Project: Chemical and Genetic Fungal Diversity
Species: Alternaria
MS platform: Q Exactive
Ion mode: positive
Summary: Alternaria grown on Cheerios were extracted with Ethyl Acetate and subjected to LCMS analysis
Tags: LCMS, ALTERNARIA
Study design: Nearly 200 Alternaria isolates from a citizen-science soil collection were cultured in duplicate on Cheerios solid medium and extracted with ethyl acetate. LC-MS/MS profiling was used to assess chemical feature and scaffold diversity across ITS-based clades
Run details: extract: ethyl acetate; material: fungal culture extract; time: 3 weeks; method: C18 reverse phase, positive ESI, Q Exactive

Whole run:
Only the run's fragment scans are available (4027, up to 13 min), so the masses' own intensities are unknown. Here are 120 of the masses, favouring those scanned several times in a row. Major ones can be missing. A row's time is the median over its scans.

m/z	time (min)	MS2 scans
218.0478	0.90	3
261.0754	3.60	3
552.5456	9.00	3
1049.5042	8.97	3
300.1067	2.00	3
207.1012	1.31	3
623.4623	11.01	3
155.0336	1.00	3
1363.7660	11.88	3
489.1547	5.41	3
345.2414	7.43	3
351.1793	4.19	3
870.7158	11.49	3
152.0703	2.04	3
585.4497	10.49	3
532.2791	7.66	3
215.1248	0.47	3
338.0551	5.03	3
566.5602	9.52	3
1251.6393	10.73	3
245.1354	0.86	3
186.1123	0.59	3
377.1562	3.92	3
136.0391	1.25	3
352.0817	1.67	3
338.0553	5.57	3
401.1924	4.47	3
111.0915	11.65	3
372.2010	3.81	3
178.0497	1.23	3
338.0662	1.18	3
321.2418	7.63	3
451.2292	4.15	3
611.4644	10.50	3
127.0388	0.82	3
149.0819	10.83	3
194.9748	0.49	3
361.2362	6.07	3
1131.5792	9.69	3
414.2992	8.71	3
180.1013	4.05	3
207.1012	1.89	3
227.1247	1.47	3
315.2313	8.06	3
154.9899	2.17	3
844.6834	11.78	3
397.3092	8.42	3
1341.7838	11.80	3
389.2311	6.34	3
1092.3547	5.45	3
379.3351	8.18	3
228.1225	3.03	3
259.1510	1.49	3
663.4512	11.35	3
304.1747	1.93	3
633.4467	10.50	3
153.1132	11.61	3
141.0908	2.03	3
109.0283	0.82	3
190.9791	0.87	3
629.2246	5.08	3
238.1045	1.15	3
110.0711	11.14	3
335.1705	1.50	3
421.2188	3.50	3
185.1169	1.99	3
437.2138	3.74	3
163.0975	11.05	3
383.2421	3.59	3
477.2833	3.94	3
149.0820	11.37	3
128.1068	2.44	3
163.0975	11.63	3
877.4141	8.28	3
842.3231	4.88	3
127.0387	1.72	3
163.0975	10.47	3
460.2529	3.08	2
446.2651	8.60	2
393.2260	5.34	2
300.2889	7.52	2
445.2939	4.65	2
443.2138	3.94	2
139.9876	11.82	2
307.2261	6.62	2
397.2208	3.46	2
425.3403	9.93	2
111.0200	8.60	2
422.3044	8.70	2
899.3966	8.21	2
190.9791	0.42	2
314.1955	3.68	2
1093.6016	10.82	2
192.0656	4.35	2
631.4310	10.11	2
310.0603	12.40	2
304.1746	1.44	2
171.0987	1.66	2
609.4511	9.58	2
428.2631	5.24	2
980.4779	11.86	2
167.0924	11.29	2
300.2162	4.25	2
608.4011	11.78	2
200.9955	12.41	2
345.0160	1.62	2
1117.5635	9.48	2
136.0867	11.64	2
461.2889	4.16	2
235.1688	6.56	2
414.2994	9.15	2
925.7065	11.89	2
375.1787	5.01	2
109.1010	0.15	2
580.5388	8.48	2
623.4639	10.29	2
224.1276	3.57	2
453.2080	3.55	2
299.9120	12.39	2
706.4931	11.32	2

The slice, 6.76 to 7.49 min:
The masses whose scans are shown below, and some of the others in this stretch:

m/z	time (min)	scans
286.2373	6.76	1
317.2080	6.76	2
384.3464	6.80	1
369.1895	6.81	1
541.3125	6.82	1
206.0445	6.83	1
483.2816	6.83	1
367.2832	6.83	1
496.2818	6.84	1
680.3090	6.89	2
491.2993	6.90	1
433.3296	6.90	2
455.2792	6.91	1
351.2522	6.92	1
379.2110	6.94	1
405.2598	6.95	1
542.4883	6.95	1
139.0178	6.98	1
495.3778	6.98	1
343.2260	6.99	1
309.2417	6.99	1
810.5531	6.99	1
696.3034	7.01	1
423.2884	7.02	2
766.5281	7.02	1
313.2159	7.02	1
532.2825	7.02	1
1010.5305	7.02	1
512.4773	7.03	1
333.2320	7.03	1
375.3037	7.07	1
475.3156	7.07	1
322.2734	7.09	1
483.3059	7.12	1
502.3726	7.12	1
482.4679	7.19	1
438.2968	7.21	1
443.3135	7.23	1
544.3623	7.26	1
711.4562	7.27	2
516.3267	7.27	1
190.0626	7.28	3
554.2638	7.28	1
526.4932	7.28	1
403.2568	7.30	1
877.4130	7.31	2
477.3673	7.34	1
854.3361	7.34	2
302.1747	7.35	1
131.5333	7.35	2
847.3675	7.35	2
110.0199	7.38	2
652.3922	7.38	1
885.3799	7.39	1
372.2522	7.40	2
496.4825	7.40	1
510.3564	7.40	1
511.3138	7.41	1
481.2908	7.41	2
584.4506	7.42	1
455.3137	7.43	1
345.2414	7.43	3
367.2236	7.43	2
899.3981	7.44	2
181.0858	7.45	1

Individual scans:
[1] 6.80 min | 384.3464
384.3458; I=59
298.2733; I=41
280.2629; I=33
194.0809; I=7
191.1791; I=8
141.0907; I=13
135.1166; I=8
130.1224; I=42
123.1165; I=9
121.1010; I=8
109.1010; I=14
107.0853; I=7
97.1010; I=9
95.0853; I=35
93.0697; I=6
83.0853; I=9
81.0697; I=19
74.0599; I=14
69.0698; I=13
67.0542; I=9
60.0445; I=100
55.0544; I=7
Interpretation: Fragment formulas: 298.2733 C18H36NO2+, 130.1224 C7H16NO+, 95.0853 C7H11+, 60.0445 C2H6NO+. Tentatively the lipid Cer 23:1;O2 (C23H45NO3, [M+H]+). Confidence 0.53.

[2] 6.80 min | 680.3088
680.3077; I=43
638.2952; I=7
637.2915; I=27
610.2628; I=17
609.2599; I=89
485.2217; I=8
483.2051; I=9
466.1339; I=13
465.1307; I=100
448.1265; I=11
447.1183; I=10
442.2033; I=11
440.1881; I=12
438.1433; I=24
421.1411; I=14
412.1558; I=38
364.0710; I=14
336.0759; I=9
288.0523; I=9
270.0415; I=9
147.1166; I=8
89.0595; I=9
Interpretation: By mass alone: 147.1166 C11H15+, 89.0595 C4H9O2+. No confident formula. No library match.

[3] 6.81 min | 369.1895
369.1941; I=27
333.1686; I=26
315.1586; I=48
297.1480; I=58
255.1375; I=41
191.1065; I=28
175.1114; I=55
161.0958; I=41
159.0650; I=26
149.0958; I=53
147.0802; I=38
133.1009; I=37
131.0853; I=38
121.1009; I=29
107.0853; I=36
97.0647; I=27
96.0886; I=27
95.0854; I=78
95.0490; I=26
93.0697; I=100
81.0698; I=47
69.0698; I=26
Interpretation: Losses from the precursor: 2 H2O to 333.1686, 3 H2O to 315.1586. Assigned ions: 315.1586 C19H23O4+, 297.1480 C19H21O3+, 175.1114 C12H15O+, 149.0958 C10H13O+, 95.0854 C7H11+, 93.0697 C7H9+. Tentative composition C19H29O7+. Confidence 0.60.

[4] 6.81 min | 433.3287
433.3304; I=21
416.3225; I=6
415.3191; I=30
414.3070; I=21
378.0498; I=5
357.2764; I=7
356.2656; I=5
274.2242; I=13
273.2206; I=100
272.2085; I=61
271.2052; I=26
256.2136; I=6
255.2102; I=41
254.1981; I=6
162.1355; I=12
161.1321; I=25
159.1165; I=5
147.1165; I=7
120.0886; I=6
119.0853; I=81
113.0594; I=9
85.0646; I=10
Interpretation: Losses from the precursor: H2O to 415.3191. Fragments: 415.3191 C27H43O3+, 273.2206 C19H29O+, 255.2102 C19H27+, 119.0853 C9H11+. Tentatively Barbourgenin, CC1C2C(CC3C4CCC5CC(O)CCC5(C)C4CCC32C)OC12CCC(CO)CO2 or a related isomer (C27H44O4, [M+H]+). Confidence 0.51.

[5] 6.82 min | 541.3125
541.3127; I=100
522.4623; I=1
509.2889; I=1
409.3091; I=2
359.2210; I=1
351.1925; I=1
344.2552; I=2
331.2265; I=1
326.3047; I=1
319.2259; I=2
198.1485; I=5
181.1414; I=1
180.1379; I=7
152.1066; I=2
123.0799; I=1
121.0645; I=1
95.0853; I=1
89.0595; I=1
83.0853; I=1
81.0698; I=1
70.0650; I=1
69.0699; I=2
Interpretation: By mass alone: 152.1066 C9H14NO+, 95.0853 C7H11+, 89.0595 C4H9O2+, 81.0698 C6H9+, 69.0699 C5H9+. No confident formula. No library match.

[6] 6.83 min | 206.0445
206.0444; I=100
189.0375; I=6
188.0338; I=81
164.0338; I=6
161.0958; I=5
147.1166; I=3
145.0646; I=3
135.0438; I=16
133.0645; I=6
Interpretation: Losses from the precursor: H2O to 188.0338. C10H8NO4+; most likely C10H7NO4 as [M+H]+. No structure assigned. This scan alone may not settle the call. Confidence 0.78.

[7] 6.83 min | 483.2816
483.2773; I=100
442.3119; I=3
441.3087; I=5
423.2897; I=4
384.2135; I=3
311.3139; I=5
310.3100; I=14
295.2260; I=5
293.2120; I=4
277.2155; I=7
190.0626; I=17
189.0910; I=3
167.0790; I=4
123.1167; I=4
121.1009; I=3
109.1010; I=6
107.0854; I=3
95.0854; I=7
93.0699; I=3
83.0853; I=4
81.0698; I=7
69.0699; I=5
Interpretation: By mass alone: 123.1167 C9H15+, 109.1010 C8H13+, 95.0854 C7H11+, 81.0698 C6H9+, 69.0699 C5H9+. Ranked ion formulas (unconfirmed): C26H40N2NaO5+, score 0.12. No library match.

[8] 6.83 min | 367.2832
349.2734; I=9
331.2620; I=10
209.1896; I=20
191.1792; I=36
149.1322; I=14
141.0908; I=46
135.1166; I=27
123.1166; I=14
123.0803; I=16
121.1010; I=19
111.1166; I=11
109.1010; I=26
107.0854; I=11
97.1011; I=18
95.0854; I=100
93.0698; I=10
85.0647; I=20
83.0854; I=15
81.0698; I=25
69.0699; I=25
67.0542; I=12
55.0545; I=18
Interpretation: Fragments: 141.0908 C8H13O2+, 135.1166 C10H15+, 109.1010 C8H13+, 95.0854 C7H11+. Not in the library, but it fragments like FA 18:2;O offset by +70.0419 = +C4H6O. Ion C22H39O4+, neutral C22H38O4. The link is tentative.

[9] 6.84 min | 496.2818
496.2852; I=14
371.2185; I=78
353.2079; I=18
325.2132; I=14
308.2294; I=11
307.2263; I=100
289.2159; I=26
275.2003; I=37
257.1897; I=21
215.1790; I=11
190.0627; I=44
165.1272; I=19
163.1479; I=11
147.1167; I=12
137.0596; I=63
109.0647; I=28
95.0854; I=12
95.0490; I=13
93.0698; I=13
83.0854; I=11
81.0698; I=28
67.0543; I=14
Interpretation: By mass alone: 165.1272 C11H17O+, 137.0596 C8H9O2+, 109.0647 C7H9O+, 81.0698 C6H9+, 67.0543 C5H7+. No confident formula. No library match.

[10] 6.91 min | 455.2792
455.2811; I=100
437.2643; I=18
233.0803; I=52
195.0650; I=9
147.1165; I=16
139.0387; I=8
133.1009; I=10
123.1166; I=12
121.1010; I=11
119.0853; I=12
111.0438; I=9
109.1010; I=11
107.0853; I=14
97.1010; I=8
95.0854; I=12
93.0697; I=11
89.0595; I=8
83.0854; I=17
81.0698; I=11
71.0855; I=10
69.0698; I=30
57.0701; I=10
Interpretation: By mass alone: 147.1165 C11H15+, 107.0853 C8H11+, 95.0854 C7H11+, 83.0854 C6H11+, 69.0698 C5H9+. No confident formula. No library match.

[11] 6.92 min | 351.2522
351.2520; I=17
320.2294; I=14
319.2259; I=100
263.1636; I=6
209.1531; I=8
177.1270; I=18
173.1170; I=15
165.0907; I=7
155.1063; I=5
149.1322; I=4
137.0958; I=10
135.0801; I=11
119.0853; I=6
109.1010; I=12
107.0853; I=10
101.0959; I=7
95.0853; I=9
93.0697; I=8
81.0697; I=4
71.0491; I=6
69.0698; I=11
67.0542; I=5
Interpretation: Losses from the precursor: CH4O to 319.2259. Fragments: 319.2259 C20H31O3+, 177.1270 C12H17O+, 173.1170 C9H17O3+, 109.1010 C8H13+. C21H35O4+; most likely C21H34O4 as [M+H]+. No structure assigned. Confidence 0.81.

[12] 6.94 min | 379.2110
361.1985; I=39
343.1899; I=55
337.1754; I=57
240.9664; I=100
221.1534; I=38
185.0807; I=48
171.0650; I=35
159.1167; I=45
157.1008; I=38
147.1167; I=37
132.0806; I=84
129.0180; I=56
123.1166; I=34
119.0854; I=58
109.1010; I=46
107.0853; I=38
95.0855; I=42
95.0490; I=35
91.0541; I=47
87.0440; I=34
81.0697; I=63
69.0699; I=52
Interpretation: Losses from the precursor: 2 H2O to 343.1899. The ion is C21H31O6+. This scan alone may not settle the call. Confidence 0.96.

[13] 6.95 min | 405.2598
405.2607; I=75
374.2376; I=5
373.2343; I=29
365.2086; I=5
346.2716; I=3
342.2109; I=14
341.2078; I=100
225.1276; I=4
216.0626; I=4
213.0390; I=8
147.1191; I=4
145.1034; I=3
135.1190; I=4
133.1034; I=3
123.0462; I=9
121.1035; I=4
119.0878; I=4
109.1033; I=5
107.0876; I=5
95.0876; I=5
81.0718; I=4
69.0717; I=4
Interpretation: Losses from the precursor: CH4O to 373.2343. C22H38NaO5+; most likely C22H38O5 as [M+Na]+. No structure assigned. This scan alone may not settle the call. Confidence 0.77.
Candidates for C22H38O5 [M+Na]+, with the chance of each: CCCCCC(C=CC1C(OC)CC(O)C1CC=CCCCC(=O)O)OC: 11%; COC1(C=CCCCCCCO)CCCC1(CC=CCCCC(=O)O)OC: 6%; COC1CCC(CC=CCCCC(=O)O)(OC)C1C=CCCCCCCO: 3%; other: 80%

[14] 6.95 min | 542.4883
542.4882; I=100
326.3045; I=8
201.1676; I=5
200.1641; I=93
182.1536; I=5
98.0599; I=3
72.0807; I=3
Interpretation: Peaks explained: 326.3045 C20H40NO2+, 200.1641 C11H22NO2+. Tentative composition C31H64N3O4+. Confidence 0.58.

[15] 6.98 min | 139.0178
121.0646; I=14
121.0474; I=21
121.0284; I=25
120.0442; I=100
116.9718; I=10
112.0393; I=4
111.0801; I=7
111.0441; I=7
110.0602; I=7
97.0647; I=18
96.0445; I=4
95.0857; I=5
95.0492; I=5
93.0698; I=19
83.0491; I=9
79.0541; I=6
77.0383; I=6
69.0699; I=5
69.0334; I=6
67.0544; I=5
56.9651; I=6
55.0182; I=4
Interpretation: Likely calcium adduct ion: CaC4H7N2O+. This scan alone may not settle the call. Confidence 0.77.

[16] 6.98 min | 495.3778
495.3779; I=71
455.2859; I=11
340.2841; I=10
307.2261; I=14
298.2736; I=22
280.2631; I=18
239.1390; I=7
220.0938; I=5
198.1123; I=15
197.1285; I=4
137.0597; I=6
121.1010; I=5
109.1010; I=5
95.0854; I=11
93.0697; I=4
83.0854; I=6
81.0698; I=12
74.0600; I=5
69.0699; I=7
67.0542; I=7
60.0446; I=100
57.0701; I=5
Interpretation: Fragment formulas: 298.2736 C18H36NO2+, 280.2631 C18H34NO+, 60.0446 C2H6NO+. C28H51N2O5+; most likely C28H50N2O5 as [M+H]+. No structure assigned. Confidence 0.75.

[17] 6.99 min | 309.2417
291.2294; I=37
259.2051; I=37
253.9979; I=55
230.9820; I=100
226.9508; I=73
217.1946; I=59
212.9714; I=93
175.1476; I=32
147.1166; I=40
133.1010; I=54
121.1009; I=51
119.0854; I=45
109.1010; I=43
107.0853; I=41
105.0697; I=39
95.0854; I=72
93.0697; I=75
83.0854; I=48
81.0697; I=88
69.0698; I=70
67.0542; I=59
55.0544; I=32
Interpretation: Fragment formulas: 95.0854 C7H11+, 93.0697 C7H9+, 81.0697 C6H9+, 69.0698 C5H9+. The ion is C19H33O3+. Confidence 0.99.

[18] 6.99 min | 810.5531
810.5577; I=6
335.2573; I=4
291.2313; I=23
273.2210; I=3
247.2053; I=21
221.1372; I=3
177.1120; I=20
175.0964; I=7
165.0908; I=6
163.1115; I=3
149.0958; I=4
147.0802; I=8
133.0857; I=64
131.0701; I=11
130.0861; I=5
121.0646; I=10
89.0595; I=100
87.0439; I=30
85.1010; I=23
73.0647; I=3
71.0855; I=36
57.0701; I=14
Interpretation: Fragment formulas: 133.0857 C6H13O3+, 89.0595 C4H9O2+. Tentatively CCCCCCCCCc1ccc(OCCOCCOCCOCCOCCOCCOCCOCCOCCOCCOCCOCCOCCO)cc1 or a related isomer (C41H76O14, [M+NH4]+). Confidence 0.52.
Candidates for C41H76O14 [M+NH4]+, with the chance of each: CCCCCCCCCc1ccc(OCCOCCOCCOCCOCCOCCOCCOCCOCCOCCOCCOCCOCCO)cc1: 23%; CCCCCCC(C)(C)c1ccc(OCCOCCOCCOCCOCCOCCOCCOCCOCCOCCOCCOCCOCCO)cc1: 5%; CCC(C)CCC(CC)c1ccc(OCCOCCOCCOCCOCCOCCOCCOCCOCCOCCOCCOCCOCCO)cc1: 5%; CCCCCC(C)(CC)c1ccc(OCCOCCOCCOCCOCCOCCOCCOCCOCCOCCOCCOCCOCCO)cc1: 3%; other: 64%

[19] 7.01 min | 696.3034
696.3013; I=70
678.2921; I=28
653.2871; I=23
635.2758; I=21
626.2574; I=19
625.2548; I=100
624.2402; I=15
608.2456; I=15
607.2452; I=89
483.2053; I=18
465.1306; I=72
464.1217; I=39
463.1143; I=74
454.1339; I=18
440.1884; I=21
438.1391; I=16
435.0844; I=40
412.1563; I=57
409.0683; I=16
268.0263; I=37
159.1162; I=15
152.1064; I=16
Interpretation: Losses from the precursor: H2O to 678.2921. By mass alone: 159.1162 C12H15+, 152.1064 C9H14NO+. No confident formula. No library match.

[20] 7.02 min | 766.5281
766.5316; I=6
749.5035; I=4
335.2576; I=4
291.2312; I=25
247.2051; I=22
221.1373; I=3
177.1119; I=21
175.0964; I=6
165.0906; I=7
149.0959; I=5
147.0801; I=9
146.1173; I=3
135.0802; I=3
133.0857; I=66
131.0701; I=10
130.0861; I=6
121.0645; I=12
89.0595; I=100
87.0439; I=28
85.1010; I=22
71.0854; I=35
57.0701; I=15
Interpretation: Assigned product ions: 133.0857 C6H13O3+, 89.0595 C4H9O2+. Tentatively CCCCCCCCCc1ccc(OCCOCCOCCOCCOCCOCCOCCOCCOCCOCCOCCOCCO)cc1 or a related isomer (C39H72O13, [M+NH4]+). Confidence 0.52.
Candidates for C39H72O13 [M+NH4]+, with the chance of each: CCCCCCCCCc1ccc(OCCOCCOCCOCCOCCOCCOCCOCCOCCOCCOCCOCCO)cc1: 33%; CCCCCCC(C)(C)c1ccc(OCCOCCOCCOCCOCCOCCOCCOCCOCCOCCOCCOCCO)cc1: 4%; other: 63%

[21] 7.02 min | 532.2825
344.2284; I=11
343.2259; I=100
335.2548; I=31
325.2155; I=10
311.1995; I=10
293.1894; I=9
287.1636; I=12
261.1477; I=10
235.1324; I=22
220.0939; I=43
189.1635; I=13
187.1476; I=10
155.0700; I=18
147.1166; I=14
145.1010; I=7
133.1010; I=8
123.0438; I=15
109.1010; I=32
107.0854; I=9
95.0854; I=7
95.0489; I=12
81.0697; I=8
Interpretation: By mass alone: 155.0700 C8H11O3+, 147.1166 C11H15+, 123.0438 C7H7O2+, 109.1010 C8H13+, 95.0489 C6H7O+. No confident formula. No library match.

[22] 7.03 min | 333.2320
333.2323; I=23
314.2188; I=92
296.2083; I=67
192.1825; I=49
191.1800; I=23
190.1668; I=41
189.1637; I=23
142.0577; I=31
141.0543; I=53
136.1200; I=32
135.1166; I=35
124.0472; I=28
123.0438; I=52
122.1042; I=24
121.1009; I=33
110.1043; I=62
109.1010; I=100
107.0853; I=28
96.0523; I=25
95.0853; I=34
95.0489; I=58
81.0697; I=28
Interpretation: By mass alone: 135.1166 C10H15+, 123.0438 C7H7O2+, 109.1010 C8H13+, 95.0853 C7H11+, 95.0489 C6H7O+. No confident formula. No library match.

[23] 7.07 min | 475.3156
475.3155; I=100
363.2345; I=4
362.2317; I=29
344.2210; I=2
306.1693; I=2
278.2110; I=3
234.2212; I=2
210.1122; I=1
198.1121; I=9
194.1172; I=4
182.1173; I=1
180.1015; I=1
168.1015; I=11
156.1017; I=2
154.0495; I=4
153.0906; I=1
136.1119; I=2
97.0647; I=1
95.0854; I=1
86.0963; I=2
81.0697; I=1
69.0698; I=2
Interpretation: Fragments: 362.2317 C21H32NO4+, 198.1121 C10H16NO3+, 168.1015 C9H14NO2+. C27H43N2O5+; most likely C27H42N2O5 as [M+H]+. No structure assigned. Confidence 0.92.

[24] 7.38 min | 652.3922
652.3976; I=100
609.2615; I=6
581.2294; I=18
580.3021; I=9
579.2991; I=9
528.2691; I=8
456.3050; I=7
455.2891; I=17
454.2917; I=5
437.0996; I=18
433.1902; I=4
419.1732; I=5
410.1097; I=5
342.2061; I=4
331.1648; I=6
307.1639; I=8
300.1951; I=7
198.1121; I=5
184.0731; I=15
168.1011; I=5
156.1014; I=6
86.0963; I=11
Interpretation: By mass alone: 156.1014 C8H14NO2+, 86.0963 C5H12N+. No confident formula. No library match.

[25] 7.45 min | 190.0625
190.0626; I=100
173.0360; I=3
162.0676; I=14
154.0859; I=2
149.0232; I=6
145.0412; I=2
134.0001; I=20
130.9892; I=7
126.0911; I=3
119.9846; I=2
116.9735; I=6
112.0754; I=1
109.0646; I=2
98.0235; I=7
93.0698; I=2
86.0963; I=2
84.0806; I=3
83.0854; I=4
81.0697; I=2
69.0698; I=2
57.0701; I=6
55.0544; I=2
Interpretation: Losses from the precursor: NH3 to 173.0360, CO to 162.0676, C4H8 to 134.0001, C3H9N to 130.9892. Fragment formulas: 162.0676 C7H13ClNO+, 134.0001 C4H5ClNO2+, 130.9892 C5H4ClO2+, 116.9735 C4H2ClO2+, 98.0235 C4H4NO2+, 57.0701 C4H9+. C8H13ClNO2+; most likely C8H12ClNO2 as [M+H]+. No structure assigned. Confidence 0.77.

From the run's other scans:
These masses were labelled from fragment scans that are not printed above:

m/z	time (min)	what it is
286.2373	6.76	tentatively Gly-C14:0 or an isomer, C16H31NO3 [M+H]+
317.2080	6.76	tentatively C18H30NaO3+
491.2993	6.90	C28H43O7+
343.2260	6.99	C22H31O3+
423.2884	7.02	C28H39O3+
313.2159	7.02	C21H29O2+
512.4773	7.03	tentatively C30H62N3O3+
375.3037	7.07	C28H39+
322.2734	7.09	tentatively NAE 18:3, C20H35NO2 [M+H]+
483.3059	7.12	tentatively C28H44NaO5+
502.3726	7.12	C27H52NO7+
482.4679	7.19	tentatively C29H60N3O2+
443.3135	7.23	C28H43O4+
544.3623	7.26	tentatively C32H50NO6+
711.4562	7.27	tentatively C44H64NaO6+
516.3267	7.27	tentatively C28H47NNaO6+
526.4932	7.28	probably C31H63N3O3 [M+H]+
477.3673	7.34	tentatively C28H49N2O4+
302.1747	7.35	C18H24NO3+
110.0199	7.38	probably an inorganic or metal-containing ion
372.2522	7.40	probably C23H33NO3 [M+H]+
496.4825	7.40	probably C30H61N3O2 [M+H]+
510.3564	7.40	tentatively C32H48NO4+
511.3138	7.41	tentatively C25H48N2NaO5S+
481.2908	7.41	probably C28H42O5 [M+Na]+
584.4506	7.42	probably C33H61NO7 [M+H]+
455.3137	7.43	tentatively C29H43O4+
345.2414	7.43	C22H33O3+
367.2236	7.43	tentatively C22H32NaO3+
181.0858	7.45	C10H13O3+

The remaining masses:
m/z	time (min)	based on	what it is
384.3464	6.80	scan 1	tentatively Cer 23:1;O2, C23H45NO3 [M+H]+
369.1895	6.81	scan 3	tentatively C19H29O7+
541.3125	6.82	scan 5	unknown
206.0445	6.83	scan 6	probably C10H7NO4 [M+H]+
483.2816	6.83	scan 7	unknown
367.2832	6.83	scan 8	C22H39O4+
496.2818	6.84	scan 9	unknown
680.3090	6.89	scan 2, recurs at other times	unknown (perhaps background, or a peak's tail)
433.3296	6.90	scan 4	tentatively Barbourgenin or an isomer, C27H44O4 [M+H]+
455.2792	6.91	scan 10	unknown
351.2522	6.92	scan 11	probably C21H34O4 [M+H]+
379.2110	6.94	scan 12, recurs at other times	probably C21H31O6+ (perhaps background, or a peak's tail)
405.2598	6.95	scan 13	probably C22H38O5 [M+Na]+
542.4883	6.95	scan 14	tentatively C31H64N3O4+
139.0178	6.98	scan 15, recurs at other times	probably a calcium adduct ion (perhaps background, or a peak's tail)
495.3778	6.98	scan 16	probably C28H50N2O5 [M+H]+
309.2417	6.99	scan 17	C19H33O3+
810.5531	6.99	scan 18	tentatively CCCCCCCCCc1ccc(OCCOCCOCCOCCOCCOCCOCCOCCOCCOCCOCCOCCOCCO)cc1 or an isomer, C41H76O14 [M+NH4]+, usually a lab contaminant
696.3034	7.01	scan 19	unknown
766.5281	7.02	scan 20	tentatively CCCCCCCCCc1ccc(OCCOCCOCCOCCOCCOCCOCCOCCOCCOCCOCCOCCO)cc1 or an isomer, C39H72O13 [M+NH4]+, usually a lab contaminant
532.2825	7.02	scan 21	unknown
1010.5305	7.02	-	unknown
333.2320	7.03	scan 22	unknown
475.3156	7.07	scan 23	probably C27H42N2O5 [M+H]+
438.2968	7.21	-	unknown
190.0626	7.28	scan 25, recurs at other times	probably C8H12ClNO2 [M+H]+ (perhaps background, or a peak's tail)
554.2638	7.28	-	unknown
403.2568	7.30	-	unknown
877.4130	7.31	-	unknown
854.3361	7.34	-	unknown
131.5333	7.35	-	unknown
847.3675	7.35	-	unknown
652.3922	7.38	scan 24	unknown
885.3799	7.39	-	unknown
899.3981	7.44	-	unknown